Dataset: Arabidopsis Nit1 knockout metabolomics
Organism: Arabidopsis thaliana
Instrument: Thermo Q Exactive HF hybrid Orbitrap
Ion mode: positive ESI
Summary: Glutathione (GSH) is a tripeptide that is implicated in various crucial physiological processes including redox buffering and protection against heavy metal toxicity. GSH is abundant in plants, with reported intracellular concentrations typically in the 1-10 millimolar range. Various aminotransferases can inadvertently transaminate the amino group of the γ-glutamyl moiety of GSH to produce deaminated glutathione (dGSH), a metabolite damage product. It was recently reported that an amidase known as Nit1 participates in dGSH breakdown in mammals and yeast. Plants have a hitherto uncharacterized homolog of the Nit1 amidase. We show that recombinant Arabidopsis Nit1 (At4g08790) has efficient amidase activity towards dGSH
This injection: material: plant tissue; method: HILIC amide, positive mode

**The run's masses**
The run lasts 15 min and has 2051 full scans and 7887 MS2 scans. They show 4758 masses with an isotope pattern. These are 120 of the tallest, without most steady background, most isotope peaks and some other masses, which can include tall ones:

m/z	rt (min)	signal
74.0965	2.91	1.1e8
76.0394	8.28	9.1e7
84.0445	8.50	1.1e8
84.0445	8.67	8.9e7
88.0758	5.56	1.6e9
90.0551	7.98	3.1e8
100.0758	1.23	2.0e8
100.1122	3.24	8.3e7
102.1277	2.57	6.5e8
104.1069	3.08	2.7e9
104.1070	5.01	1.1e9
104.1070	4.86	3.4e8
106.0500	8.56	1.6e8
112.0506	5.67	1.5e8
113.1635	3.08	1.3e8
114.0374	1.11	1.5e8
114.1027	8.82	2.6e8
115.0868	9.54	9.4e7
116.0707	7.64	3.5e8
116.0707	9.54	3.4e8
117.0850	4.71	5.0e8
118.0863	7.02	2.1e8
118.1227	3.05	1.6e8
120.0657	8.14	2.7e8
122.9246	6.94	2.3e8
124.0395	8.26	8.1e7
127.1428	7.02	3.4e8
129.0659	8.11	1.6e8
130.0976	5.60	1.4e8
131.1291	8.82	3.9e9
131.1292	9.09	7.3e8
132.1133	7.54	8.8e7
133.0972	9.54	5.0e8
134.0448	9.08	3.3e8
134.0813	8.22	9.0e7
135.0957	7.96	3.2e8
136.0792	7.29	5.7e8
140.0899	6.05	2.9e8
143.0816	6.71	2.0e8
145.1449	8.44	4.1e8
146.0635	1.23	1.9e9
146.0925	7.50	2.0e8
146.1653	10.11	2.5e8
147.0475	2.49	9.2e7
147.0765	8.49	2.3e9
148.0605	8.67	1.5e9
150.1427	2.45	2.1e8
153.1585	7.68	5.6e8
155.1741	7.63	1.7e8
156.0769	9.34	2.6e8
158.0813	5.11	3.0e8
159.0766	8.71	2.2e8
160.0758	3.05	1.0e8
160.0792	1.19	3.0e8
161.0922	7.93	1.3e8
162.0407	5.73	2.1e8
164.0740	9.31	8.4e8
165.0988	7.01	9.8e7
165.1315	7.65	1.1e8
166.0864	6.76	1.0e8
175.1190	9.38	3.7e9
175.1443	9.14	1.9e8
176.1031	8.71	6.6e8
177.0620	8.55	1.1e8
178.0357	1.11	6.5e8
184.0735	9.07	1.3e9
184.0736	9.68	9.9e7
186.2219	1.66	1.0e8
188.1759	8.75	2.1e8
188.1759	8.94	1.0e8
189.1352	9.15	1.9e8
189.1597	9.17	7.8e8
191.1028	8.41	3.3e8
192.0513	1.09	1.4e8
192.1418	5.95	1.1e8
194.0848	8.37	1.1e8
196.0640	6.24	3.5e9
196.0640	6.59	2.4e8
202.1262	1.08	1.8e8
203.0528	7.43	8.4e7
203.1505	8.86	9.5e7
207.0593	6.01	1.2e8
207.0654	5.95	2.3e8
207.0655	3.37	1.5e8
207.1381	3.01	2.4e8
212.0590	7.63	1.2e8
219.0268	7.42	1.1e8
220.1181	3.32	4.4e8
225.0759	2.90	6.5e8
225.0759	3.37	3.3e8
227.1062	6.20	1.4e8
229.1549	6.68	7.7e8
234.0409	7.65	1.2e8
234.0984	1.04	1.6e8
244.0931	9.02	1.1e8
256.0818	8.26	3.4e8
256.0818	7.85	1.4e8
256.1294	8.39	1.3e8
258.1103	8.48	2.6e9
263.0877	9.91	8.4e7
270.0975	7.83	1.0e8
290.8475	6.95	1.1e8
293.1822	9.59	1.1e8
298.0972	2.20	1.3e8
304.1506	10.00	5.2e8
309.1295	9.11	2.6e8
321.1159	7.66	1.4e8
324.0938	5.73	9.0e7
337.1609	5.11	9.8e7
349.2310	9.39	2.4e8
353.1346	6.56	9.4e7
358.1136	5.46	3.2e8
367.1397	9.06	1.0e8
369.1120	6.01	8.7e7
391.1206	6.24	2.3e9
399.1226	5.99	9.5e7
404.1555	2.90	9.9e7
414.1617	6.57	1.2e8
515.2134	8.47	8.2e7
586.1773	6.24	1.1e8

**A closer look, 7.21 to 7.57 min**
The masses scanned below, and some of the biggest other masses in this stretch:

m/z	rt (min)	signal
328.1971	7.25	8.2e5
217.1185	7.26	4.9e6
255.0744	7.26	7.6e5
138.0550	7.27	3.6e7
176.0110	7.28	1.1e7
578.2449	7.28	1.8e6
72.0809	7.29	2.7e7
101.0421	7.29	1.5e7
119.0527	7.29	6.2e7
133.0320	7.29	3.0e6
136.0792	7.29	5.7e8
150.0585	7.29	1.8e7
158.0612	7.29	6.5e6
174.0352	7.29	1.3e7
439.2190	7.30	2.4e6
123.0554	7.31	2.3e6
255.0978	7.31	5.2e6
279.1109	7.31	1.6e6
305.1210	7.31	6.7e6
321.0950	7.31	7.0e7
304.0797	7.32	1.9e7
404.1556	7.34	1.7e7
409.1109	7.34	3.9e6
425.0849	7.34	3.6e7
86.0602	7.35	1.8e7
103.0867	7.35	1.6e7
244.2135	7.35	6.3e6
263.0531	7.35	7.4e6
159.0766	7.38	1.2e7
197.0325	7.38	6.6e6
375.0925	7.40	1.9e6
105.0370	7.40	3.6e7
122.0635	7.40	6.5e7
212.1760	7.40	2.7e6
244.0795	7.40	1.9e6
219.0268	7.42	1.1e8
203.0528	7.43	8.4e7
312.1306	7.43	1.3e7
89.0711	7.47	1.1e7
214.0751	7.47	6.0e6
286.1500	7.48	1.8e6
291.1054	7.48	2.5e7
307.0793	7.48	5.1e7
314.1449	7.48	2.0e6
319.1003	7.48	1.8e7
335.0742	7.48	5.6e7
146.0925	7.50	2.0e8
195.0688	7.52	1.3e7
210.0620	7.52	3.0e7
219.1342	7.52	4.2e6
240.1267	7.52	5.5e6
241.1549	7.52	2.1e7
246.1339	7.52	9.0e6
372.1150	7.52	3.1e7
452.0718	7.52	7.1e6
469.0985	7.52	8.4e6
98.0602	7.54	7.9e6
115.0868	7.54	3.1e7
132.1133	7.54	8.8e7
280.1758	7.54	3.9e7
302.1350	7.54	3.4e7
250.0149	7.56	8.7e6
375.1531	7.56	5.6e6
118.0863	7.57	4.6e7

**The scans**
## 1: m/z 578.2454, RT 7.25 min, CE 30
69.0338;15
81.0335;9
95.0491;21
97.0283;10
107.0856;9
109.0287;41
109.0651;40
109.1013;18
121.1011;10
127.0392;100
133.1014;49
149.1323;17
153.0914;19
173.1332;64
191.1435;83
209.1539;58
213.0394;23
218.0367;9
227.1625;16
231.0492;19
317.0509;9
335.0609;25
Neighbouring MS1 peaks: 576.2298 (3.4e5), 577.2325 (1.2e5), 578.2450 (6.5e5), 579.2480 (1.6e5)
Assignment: Ion C25H40NO14+, likely [M+NH4]+ of C25H36O14; structure open.
Chance of each structure for C25H36O14 [M+NH4]+:
- 0.11 CC(CCC1C(CO)=CC(=O)CC1(C)C)OC1OC(COC(=O)CC(=O)O)C(O)C(OC(=O)CC(=O)O)C1O (in silico)
- 0.89 not listed
Assigned peaks:
- 69.0338 C4H5O+
- 81.0335 C5H5O+
- 95.0491 C6H7O+
- 97.0283 C5H5O2+
- 107.0856 C8H11+
- 109.0287 C6H5O2+
- 109.0651 C7H9O+
- 109.1013 C8H13+
- 121.1011 C9H13+
- 127.0392 C6H7O3+
- 133.1014 C10H13+
- 149.1323 C11H17+
- 153.0914 C9H13O2+
- 173.1332 C13H17+
- 191.1435 C13H19O+
- 209.1539 C13H21O2+
- 213.0394 C9H9O6+
- 231.0492 C9H11O7+
- 317.0509 C12H13O10+
- 335.0609 C12H15O11+

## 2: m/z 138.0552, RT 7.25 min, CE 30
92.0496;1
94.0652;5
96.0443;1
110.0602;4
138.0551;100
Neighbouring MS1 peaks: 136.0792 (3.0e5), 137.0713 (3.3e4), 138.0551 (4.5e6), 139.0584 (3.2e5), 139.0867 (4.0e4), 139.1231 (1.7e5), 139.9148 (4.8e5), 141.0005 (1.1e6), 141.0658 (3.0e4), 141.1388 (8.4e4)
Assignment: Ion formula C7H8NO2+; adduct and structure open.
Assigned peaks:
- 92.0496 C6H6N+ loss of CH2O2
- 94.0652 C6H8N+ loss of CO2
- 96.0443 C5H6NO+ loss of C2H2O
- 110.0602 C6H8NO+ loss of CO
- 138.0551 C7H8NO2+ precursor

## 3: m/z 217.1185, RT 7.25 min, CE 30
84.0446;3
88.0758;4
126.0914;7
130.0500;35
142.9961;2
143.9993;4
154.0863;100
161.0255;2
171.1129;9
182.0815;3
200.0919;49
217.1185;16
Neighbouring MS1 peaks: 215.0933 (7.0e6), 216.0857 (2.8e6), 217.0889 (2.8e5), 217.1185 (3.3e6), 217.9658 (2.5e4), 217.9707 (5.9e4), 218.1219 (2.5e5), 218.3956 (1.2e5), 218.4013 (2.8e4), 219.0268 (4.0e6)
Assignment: Ion C9H17N2O4+, likely [M+H]+ of C9H16N2O4; structure open. Likely class: Carboxylic acids and derivatives.
Chance of each structure for C9H16N2O4 [M+H]+:
- 0.15 CC(=O)C(C)NC(CCC(N)=O)C(=O)O (in silico)
- 0.13 5-amino-2-morpholin-4-yl-5-oxopentanoic acid, NC(=O)CCC(C(=O)O)N1CCOCC1
- 0.72 not listed
Assigned peaks:
- 126.0914 C7H12NO+ loss of C2H5NO3
- 130.0500 C5H8NO3+ loss of C4H9NO
- 154.0863 C8H12NO2+ loss of CH5NO2
- 171.1129 C8H15N2O2+ loss of CH2O2
- 200.0919 C9H14NO4+ loss of NH3
- 217.1185 C9H17N2O4+ precursor

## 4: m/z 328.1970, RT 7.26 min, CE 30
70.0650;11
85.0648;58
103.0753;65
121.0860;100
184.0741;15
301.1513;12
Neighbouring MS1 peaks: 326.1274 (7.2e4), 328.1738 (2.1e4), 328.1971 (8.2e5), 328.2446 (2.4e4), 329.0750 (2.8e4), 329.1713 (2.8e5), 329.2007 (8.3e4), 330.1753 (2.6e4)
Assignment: Precursor ion composition C13H30NO8+; no structure assigned.
Assigned peaks:
- 85.0648 C5H9O+
- 103.0753 C5H11O2+
- 121.0860 C5H13O3+

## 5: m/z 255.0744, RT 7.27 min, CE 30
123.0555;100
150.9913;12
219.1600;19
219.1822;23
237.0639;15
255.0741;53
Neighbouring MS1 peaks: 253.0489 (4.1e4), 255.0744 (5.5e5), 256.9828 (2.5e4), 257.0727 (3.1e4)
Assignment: Appears at about the same time as scan 3, and the two masses fit one molecule, C9H16N2O4, as [M+H]+ there and [M+K]+ here. So this ion is probably C9H16KN2O4+.
Assigned peaks:
- 123.0555 C6H7N2O+
- 150.9913 C4H4KN2O2+
- 237.0639 C9H14KN2O3+ loss of H2O
- 255.0741 C9H16KN2O4+ precursor

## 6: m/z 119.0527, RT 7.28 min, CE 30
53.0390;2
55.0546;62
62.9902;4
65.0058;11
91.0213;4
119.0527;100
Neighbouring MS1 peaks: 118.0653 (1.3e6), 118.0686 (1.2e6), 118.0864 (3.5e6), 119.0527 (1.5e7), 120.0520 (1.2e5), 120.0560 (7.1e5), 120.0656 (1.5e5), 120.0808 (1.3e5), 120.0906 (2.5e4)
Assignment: Ion formula C5H11OS+; adduct and structure open.
Assigned peaks:
- 55.0546 C4H7+ loss of CH4OS
- 62.9902 CH3OS+ loss of C4H8
- 65.0058 CH5OS+ loss of C4H6
- 91.0213 C3H7OS+ loss of C2H4
- 119.0527 C5H11OS+ precursor

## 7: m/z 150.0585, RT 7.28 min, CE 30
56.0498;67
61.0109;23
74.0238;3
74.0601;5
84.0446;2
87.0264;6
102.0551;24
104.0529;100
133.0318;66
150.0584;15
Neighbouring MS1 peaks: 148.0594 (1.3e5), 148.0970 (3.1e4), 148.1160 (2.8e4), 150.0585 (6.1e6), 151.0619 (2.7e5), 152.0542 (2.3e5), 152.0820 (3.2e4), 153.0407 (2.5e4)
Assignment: [M+H]+ of Methionine (C5H11NO2S); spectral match. CSCCC(N)C(=O)O.
Assigned peaks:
- 56.0498 C3H6N+ loss of C2H6O2S
- 61.0109 C2H5S+ loss of C3H7NO2
- 74.0238 C2H4NO2+ loss of C3H8S
- 74.0601 C3H8NO+ loss of C2H4OS
- 84.0446 C4H6NO+
- 87.0264 C4H7S+ loss of CH5NO2
- 102.0551 C4H8NO2+ loss of CH4S
- 104.0529 C4H10NS+ loss of CH2O2
- 133.0318 C5H9O2S+ loss of NH3
- 150.0584 C5H12NO2S+ precursor

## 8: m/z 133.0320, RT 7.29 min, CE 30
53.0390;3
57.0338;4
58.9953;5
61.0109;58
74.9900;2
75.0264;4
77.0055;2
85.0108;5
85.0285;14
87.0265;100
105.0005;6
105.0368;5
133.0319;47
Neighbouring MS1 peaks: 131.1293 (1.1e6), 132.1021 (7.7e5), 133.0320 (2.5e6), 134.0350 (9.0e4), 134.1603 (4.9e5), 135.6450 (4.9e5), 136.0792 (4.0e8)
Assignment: Appears at about the same time as scan 7, and together they fit one molecule, C5H11NO2S, as [M+H]+ there and [M+H-NH3]+ here. So this ion is probably C5H9O2S+.
Assigned peaks:
- 57.0338 C3H5O+ loss of C2H4OS
- 58.9953 C2H3S+ loss of C3H6O2
- 61.0109 C2H5S+ loss of C3H4O2
- 85.0108 C4H5S+ loss of CH4O2
- 85.0285 C4H5O2+ loss of CH4S
- 87.0265 C4H7S+ loss of CH2O2
- 105.0005 C3H5O2S+ loss of C2H4
- 105.0368 C4H9OS+ loss of CO
- 133.0319 C5H9O2S+ precursor

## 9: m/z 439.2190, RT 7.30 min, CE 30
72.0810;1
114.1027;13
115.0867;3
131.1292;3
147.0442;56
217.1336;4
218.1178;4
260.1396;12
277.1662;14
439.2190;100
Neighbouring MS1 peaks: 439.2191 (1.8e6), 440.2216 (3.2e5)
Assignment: Ion C20H31N4O7+, likely [M+H]+ of C20H30N4O7; structure open.
Chance of each structure for C20H30N4O7 [M+H]+:
- 0.21 N=C(N)NCCCCNC(=O)C=Cc1ccc(OC2OC(CO)C(O)C(O)C2O)cc1 (in silico)
- 0.79 not listed
Assigned peaks:
- 114.1027 C5H12N3+
- 115.0867 C5H11N2O+
- 131.1292 C5H15N4+
- 147.0442 C9H7O2+
- 217.1336 C13H17N2O+
- 218.1178 C13H16NO2+
- 260.1396 C14H18N3O2+
- 277.1662 C14H21N4O2+
- 439.2190 C20H31N4O7+ precursor

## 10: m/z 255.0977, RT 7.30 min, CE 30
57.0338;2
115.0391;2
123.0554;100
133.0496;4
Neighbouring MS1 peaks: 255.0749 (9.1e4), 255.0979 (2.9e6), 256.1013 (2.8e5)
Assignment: Level 2: Nicotinamide riboside | C11H15N2O5 | [M]+ | NC(=O)c1ccc[n+](C2OC(CO)C(O)C2O)c1.
Assigned peaks:
- 57.0338 C3H5O+
- 115.0391 C5H7O3+
- 123.0554 C6H7N2O+
- 133.0496 C5H9O4+

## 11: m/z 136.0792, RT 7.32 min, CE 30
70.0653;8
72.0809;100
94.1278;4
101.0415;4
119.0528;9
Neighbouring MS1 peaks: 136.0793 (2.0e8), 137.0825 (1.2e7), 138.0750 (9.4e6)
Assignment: Ion formula C5H14NOS+; adduct and structure open.
Assigned peaks:
- 70.0653 C4H8N+
- 72.0809 C4H10N+ loss of CH4OS
- 101.0415 C5H9S+ loss of H2O + NH3
- 119.0528 C5H11OS+ loss of NH3

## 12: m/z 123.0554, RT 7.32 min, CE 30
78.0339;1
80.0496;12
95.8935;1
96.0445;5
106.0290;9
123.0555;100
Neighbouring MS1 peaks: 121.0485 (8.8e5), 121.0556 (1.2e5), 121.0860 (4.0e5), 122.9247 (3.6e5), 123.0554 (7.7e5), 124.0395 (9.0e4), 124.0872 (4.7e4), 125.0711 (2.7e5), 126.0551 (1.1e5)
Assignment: Appears at about the same time as scan 10, which has this ion among its fragments, so it may be a piece formed before the scan. From this scan alone: Ion formula C6H7N2O+; adduct and structure open. Likely class: Pyridines and derivatives. Possibly formed in the source.
Assigned peaks:
- 78.0339 C5H4N+ loss of CH3NO
- 80.0496 C5H6N+ loss of HNCO
- 96.0445 C5H6NO+ loss of HCN
- 106.0290 C6H4NO+ loss of NH3
- 123.0555 C6H7N2O+ precursor

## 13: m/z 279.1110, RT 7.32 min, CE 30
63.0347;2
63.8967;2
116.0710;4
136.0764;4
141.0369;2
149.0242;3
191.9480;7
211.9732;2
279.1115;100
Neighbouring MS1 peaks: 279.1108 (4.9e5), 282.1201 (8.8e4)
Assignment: Tentative composition C12H20KN2O3+. This ion alone may not settle the call.

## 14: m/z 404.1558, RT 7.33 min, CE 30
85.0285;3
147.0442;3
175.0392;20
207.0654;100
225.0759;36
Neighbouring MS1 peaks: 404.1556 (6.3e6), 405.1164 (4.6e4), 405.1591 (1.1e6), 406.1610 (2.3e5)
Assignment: Tentatively Sinapic acid O-glucoside, COc1cc(C=CC(=O)O)cc(OC)c1OC1OC(CO)C(O)C(O)C1O or a related isomer (C17H22O10, [M+NH4]+).
Chance of each structure for C17H22O10 [M+NH4]+:
- 0.26 Sinapic acid O-glucoside, COc1cc(C=CC(=O)O)cc(OC)c1OC1OC(CO)C(O)C(O)C1O
- 0.26 Sinapoylhexoside, COc1cc(C=CC(=O)OC2OC(CO)C(O)C(O)C2O)cc(OC)c1O
- 0.48 not listed
Assigned peaks:
- 175.0392 C10H7O3+
- 207.0654 C11H11O4+
- 225.0759 C11H13O5+

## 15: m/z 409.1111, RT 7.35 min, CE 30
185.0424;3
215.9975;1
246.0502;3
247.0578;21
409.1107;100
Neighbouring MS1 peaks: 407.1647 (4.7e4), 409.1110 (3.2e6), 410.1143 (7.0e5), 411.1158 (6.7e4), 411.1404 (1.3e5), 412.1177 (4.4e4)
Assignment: Appears at about the same time as scan 14, and together they fit one molecule, C17H22O10, as [M+NH4]+ there and [M+Na]+ here. So this ion is probably C17H22NaO10+.
Chance of each structure for C17H22O10 [M+Na]+:
- 0.48 Sinapic acid O-glucoside, COc1cc(C=CC(=O)O)cc(OC)c1OC1OC(CO)C(O)C(O)C1O
- 0.03 Sinapoylhexoside, COc1cc(C=CC(=O)OC2OC(CO)C(O)C(O)C2O)cc(OC)c1O
- 0.49 not listed
Assigned peaks:
- 185.0424 C6H10NaO5+
- 246.0502 C11H11NaO5+•
- 247.0578 C11H12NaO5+
- 409.1107 C17H22NaO10+ precursor

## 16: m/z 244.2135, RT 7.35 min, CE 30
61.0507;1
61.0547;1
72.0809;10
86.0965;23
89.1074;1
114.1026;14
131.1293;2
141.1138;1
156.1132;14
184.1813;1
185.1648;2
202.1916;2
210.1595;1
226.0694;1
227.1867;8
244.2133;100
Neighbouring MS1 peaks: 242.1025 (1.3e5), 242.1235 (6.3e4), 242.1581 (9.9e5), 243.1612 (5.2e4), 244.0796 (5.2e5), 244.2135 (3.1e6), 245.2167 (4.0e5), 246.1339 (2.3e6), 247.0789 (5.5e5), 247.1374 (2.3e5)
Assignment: Ion C11H26N5O+, likely [M+H]+ of C11H25N5O; structure open.
Assigned peaks:
- 72.0809 C4H10N+
- 86.0965 C5H12N+
- 114.1026 C5H12N3+
- 131.1293 C5H15N4+
- 156.1132 C7H14N3O+ loss of C4H12N2
- 185.1648 C10H21N2O+ loss of CH5N3
- 202.1916 C10H24N3O+ loss of CH2N2
- 227.1867 C11H23N4O+ loss of NH3
- 244.2133 C11H26N5O+ precursor

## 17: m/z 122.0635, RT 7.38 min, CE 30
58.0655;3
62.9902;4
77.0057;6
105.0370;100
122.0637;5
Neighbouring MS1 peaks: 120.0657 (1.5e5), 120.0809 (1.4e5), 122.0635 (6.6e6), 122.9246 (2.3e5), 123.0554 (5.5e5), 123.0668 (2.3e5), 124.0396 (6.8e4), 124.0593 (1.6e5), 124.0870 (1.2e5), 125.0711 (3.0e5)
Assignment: Ion formula C4H12NOS+; adduct and structure open.
Assigned peaks:
- 77.0057 C2H5OS+ loss of C2H7N
- 105.0370 C4H9OS+ loss of NH3
- 122.0637 C4H12NOS+ precursor

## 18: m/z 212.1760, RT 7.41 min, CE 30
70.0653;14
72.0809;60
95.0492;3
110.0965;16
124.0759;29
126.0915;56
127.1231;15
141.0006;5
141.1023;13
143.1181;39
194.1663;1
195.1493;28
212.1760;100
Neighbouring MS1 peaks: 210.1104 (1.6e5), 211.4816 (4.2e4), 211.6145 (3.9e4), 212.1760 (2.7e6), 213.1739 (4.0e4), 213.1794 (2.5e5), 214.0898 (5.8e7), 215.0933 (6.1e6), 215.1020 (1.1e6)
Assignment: Ion C11H22N3O+, likely [M+H]+ of C11H21N3O; structure open.
Chance of each structure for C11H21N3O [M+H]+:
- 0.14 C#CCC(=O)NCCCNCCCCN (in silico)
- 0.86 not listed
Assigned peaks:
- 70.0653 C4H8N+
- 72.0809 C4H10N+
- 95.0492 C6H7O+
- 110.0965 C7H12N+
- 124.0759 C7H10NO+ loss of C4H12N2
- 126.0915 C7H12NO+ loss of C4H10N2
- 127.1231 C7H15N2+ loss of C4H7NO
- 141.1023 C7H13N2O+ loss of C4H9N
- 143.1181 C7H15N2O+ loss of C4H7N
- 195.1493 C11H19N2O+ loss of NH3
- 212.1760 C11H22N3O+ precursor

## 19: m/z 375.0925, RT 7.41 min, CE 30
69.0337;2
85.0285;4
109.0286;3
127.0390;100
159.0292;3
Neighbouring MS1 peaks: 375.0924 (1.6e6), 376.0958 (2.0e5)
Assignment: Ion C15H19O11+, likely [M+H]+ of C15H18O11; structure open.
Chance of each structure for C15H18O11 [M+H]+:
- 0.20 Cc1occc(=O)c1OC1OC(COC(=O)CC(=O)O)C(O)C(O)C1O (in silico)
- 0.80 not listed
Assigned peaks:
- 85.0285 C4H5O2+
- 127.0390 C6H7O3+

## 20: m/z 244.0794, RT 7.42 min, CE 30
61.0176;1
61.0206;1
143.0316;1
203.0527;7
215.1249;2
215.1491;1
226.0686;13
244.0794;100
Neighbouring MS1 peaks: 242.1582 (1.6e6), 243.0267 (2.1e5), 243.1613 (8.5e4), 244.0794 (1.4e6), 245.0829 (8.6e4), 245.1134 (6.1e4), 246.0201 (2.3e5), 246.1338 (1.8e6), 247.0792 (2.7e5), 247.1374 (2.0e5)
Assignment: Ion C8H15NNaO6+, likely [M+Na]+ of C8H15NO6; structure open.
Chance of each structure for C8H15NO6 [M+Na]+:
- 0.15 N#CCC(O)C(O)C(O)C(O)C(O)CO (in silico)
- 0.13 N-Acetyl-D-Mannosamine, CC(=O)NC(C=O)C(O)C(O)C(O)CO
- 0.06 N-acetylglucosamine, CC(=O)NC1C(O)OC(CO)C(O)C1O
- 0.66 not listed
Assigned peaks:
- 143.0316 C4H8NaO4+
- 203.0527 C6H12NaO6+ loss of C2H3N
- 226.0686 C8H13NNaO5+ loss of H2O
- 244.0794 C8H15NNaO6+ precursor

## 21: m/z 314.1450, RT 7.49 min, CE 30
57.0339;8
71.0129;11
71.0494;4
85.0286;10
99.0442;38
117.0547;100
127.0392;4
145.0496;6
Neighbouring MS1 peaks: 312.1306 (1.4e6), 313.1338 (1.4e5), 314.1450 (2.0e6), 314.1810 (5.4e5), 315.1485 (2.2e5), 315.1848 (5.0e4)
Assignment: Ion C11H24NO9+, likely [M+NH4]+ of C11H20O9; structure open.
Assigned peaks:
- 57.0339 C3H5O+
- 71.0129 C3H3O2+
- 85.0286 C4H5O2+
- 99.0442 C5H7O2+
- 117.0547 C5H9O3+
- 127.0392 C6H7O3+
- 145.0496 C6H9O4+

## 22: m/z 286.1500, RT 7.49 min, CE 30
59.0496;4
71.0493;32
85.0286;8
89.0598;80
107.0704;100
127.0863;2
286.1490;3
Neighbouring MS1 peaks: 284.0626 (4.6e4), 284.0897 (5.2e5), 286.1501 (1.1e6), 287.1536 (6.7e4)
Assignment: Ion formula C10H24NO8+; adduct and structure open.
Assigned peaks:
- 71.0493 C4H7O+
- 85.0286 C4H5O2+
- 89.0598 C4H9O2+
- 107.0704 C4H11O3+
- 286.1490 C10H24NO8+ precursor

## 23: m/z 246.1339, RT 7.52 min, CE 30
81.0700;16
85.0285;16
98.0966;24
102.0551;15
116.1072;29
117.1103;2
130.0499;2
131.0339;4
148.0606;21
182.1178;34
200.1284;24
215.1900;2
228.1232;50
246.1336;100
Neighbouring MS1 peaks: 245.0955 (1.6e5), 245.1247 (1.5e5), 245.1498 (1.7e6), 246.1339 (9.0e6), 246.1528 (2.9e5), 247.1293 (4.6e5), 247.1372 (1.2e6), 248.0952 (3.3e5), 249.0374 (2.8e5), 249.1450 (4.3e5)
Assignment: Ion C11H20NO5+, likely [M+H]+ of C11H19NO5; structure open.
Assigned peaks:
- 81.0700 C6H9+
- 85.0285 C4H5O2+
- 98.0966 C6H12N+
- 102.0551 C4H8NO2+
- 116.1072 C6H14NO+
- 131.0339 C5H7O4+
- 148.0606 C5H10NO4+ loss of C6H10O
- 182.1178 C10H16NO2+ loss of CH2O2 + H2O
- 200.1284 C10H18NO3+ loss of CH2O2
- 228.1232 C11H18NO4+ loss of H2O
- 246.1336 C11H20NO5+ precursor

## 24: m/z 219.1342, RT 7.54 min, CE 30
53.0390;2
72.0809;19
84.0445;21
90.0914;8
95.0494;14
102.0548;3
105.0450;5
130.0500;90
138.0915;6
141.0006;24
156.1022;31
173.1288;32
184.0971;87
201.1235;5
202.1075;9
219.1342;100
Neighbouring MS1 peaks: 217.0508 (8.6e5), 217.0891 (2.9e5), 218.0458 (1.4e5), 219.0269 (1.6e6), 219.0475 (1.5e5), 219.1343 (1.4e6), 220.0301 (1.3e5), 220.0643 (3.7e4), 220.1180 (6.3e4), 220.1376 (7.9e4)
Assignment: Ion C9H19N2O4+, likely [M+H]+ of C9H18N2O4; structure open.
Assigned peaks:
- 72.0809 C4H10N+
- 84.0445 C4H6NO+
- 90.0914 C4H12NO+
- 95.0494 C6H7O+
- 105.0450 C6H5N2+
- 130.0500 C5H8NO3+ loss of C4H11NO
- 138.0915 C8H12NO+
- 156.1022 C8H14NO2+ loss of CH5NO2
- 173.1288 C8H17N2O2+ loss of CH2O2
- 184.0971 C9H14NO3+ loss of H2O + NH3
- 201.1235 C9H17N2O3+ loss of H2O
- 202.1075 C9H16NO4+ loss of NH3
- 219.1342 C9H19N2O4+ precursor

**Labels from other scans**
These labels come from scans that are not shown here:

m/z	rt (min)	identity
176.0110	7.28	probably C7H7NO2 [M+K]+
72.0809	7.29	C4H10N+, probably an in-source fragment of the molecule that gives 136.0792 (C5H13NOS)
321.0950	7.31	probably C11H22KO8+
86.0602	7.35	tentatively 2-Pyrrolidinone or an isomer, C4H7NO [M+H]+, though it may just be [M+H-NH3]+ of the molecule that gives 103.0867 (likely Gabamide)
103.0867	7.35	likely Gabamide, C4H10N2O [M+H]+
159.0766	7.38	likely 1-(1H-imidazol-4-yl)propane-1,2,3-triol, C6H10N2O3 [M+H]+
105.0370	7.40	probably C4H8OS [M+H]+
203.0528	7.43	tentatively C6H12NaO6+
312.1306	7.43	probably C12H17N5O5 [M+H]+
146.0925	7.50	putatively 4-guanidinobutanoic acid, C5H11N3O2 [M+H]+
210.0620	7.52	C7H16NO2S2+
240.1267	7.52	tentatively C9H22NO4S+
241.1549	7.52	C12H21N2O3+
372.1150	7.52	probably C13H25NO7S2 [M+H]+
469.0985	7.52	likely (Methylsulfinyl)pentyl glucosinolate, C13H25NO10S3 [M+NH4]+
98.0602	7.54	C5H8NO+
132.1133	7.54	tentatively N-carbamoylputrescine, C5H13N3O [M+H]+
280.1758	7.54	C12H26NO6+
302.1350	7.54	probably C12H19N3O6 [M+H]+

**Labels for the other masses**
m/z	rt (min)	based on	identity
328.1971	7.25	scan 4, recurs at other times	C13H30NO8+ (perhaps background, or a peak's tail)
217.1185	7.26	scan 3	probably C9H16N2O4 [M+H]+
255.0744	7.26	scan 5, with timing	probably [M+K]+ of the molecule that gives 217.1185 (C9H16N2O4)
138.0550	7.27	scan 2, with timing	probably [M+H]+ of the molecule that gives 176.0110 (C7H7NO2)
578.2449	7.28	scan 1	probably C25H36O14 [M+NH4]+
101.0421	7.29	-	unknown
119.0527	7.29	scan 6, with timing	probably [M+H-NH3]+ of the molecule that gives 136.0792 (C5H13NOS)
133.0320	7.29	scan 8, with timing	probably [M+H-NH3]+ of the molecule that gives 150.0585 (putatively Methionine)
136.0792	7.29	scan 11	C5H14NOS+, which with 158.0612, 174.0352, 119.0527 and 72.0809 fits [M+H]+ of C5H13NOS
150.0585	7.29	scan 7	putatively Methionine, C5H11NO2S [M+H]+
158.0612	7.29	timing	probably [M+Na]+ of the molecule that gives 136.0792 (C5H13NOS)
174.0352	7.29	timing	probably [M+K]+ of the molecule that gives 136.0792 (C5H13NOS)
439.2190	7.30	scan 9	probably C20H30N4O7 [M+H]+
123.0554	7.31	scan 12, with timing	C6H7N2O+, probably an in-source fragment of the molecule that gives 255.0978 (putatively Nicotinamide riboside)
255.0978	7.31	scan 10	putatively Nicotinamide riboside, C11H15N2O5 [M]+
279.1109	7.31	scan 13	tentatively C12H20KN2O3+
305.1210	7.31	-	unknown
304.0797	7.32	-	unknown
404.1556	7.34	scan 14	tentatively Sinapic acid O-glucoside or an isomer, C17H22O10 [M+NH4]+
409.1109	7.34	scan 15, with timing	probably [M+Na]+ of the molecule that gives 404.1556 (tentatively Sinapic acid O-glucoside or an isomer)
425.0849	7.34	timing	probably [M+K]+ of the molecule that gives 404.1556 (tentatively Sinapic acid O-glucoside or an isomer)
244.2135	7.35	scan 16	probably C11H25N5O [M+H]+
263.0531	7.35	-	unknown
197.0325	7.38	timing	probably [M+K]+ of the molecule that gives 159.0766 (likely 1-(1H-imidazol-4-yl)propane-1,2,3-triol)
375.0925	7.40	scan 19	probably C15H18O11 [M+H]+
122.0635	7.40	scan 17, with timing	probably [M+NH4]+ of the molecule that gives 105.0370 (C4H8OS)
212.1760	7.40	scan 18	probably C11H21N3O [M+H]+
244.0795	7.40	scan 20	probably C8H15NO6 [M+Na]+
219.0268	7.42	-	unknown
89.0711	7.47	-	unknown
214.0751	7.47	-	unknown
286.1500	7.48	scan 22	C10H24NO8+, which with 291.1054 and 307.0793 fits [M+NH4]+ of C10H20O8
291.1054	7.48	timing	probably [M+Na]+ of the molecule that gives 286.1500 (C10H20O8)
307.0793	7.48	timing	probably [M+K]+ of the molecule that gives 286.1500 (C10H20O8)
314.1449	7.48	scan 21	probably C11H20O9 [M+NH4]+
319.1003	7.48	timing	probably [M+Na]+ of the molecule that gives 314.1449 (C11H20O9)
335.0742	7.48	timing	probably [M+K]+ of the molecule that gives 314.1449 (C11H20O9)
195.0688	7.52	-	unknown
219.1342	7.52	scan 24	probably C9H18N2O4 [M+H]+
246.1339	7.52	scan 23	probably C11H19NO5 [M+H]+
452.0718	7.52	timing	probably [M+H]+ of the molecule that gives 469.0985 (likely (Methylsulfinyl)pentyl glucosinolate)
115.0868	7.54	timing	probably [M+H-NH3]+ of the molecule that gives 132.1133 (tentatively N-carbamoylputrescine)
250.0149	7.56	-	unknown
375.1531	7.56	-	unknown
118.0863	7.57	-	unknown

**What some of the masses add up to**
- At 7.26 min, 2 masses probably come from one molecule, C9H16N2O4: 217.1185 [M+H]+ and 255.0744 [M+K]+.
- At 7.28 min, 2 masses probably come from one molecule, C7H7NO2: 176.0110 [M+K]+ and 138.0550 [M+H]+.
- At 7.29 min, 2 masses probably come from one molecule, putatively Methionine (C5H11NO2S): 150.0585 [M+H]+ and 133.0320 [M+H-NH3]+.
- At 7.29 min, 5 masses probably come from one molecule, C5H13NOS: 136.0792 [M+H]+, 158.0612 [M+Na]+, 174.0352 [M+K]+, 119.0527 [M+H-NH3]+ and 72.0809 fragment.
- At 7.31 min, 2 masses probably come from one molecule, putatively Nicotinamide riboside (C11H15N2O5): 255.0978 [M]+ and 123.0554 fragment.
- At 7.34 min, 3 masses probably come from one molecule, tentatively Sinapic acid O-glucoside or an isomer (C17H22O10): 404.1556 [M+NH4]+, 409.1109 [M+Na]+ and 425.0849 [M+K]+.
- At 7.38 min, 2 masses probably come from one molecule, likely 1-(1H-imidazol-4-yl)propane-1,2,3-triol (C6H10N2O3): 159.0766 [M+H]+ and 197.0325 [M+K]+.
- At 7.40 min, 2 masses probably come from one molecule, C4H8OS: 105.0370 [M+H]+ and 122.0635 [M+NH4]+.
- At 7.48 min, 3 masses probably come from one molecule, C11H20O9: 314.1449 [M+NH4]+, 319.1003 [M+Na]+ and 335.0742 [M+K]+.
- At 7.48 min, 3 masses probably come from one molecule, C10H20O8: 286.1500 [M+NH4]+, 291.1054 [M+Na]+ and 307.0793 [M+K]+.
- At 7.52 min, 2 masses probably come from one molecule, likely (Methylsulfinyl)pentyl glucosinolate (C13H25NO10S3): 469.0985 [M+NH4]+ and 452.0718 [M+H]+.
- At 7.54 min, 2 masses probably come from one molecule, tentatively N-carbamoylputrescine (C5H13N3O): 132.1133 [M+H]+ and 115.0868 [M+H-NH3]+.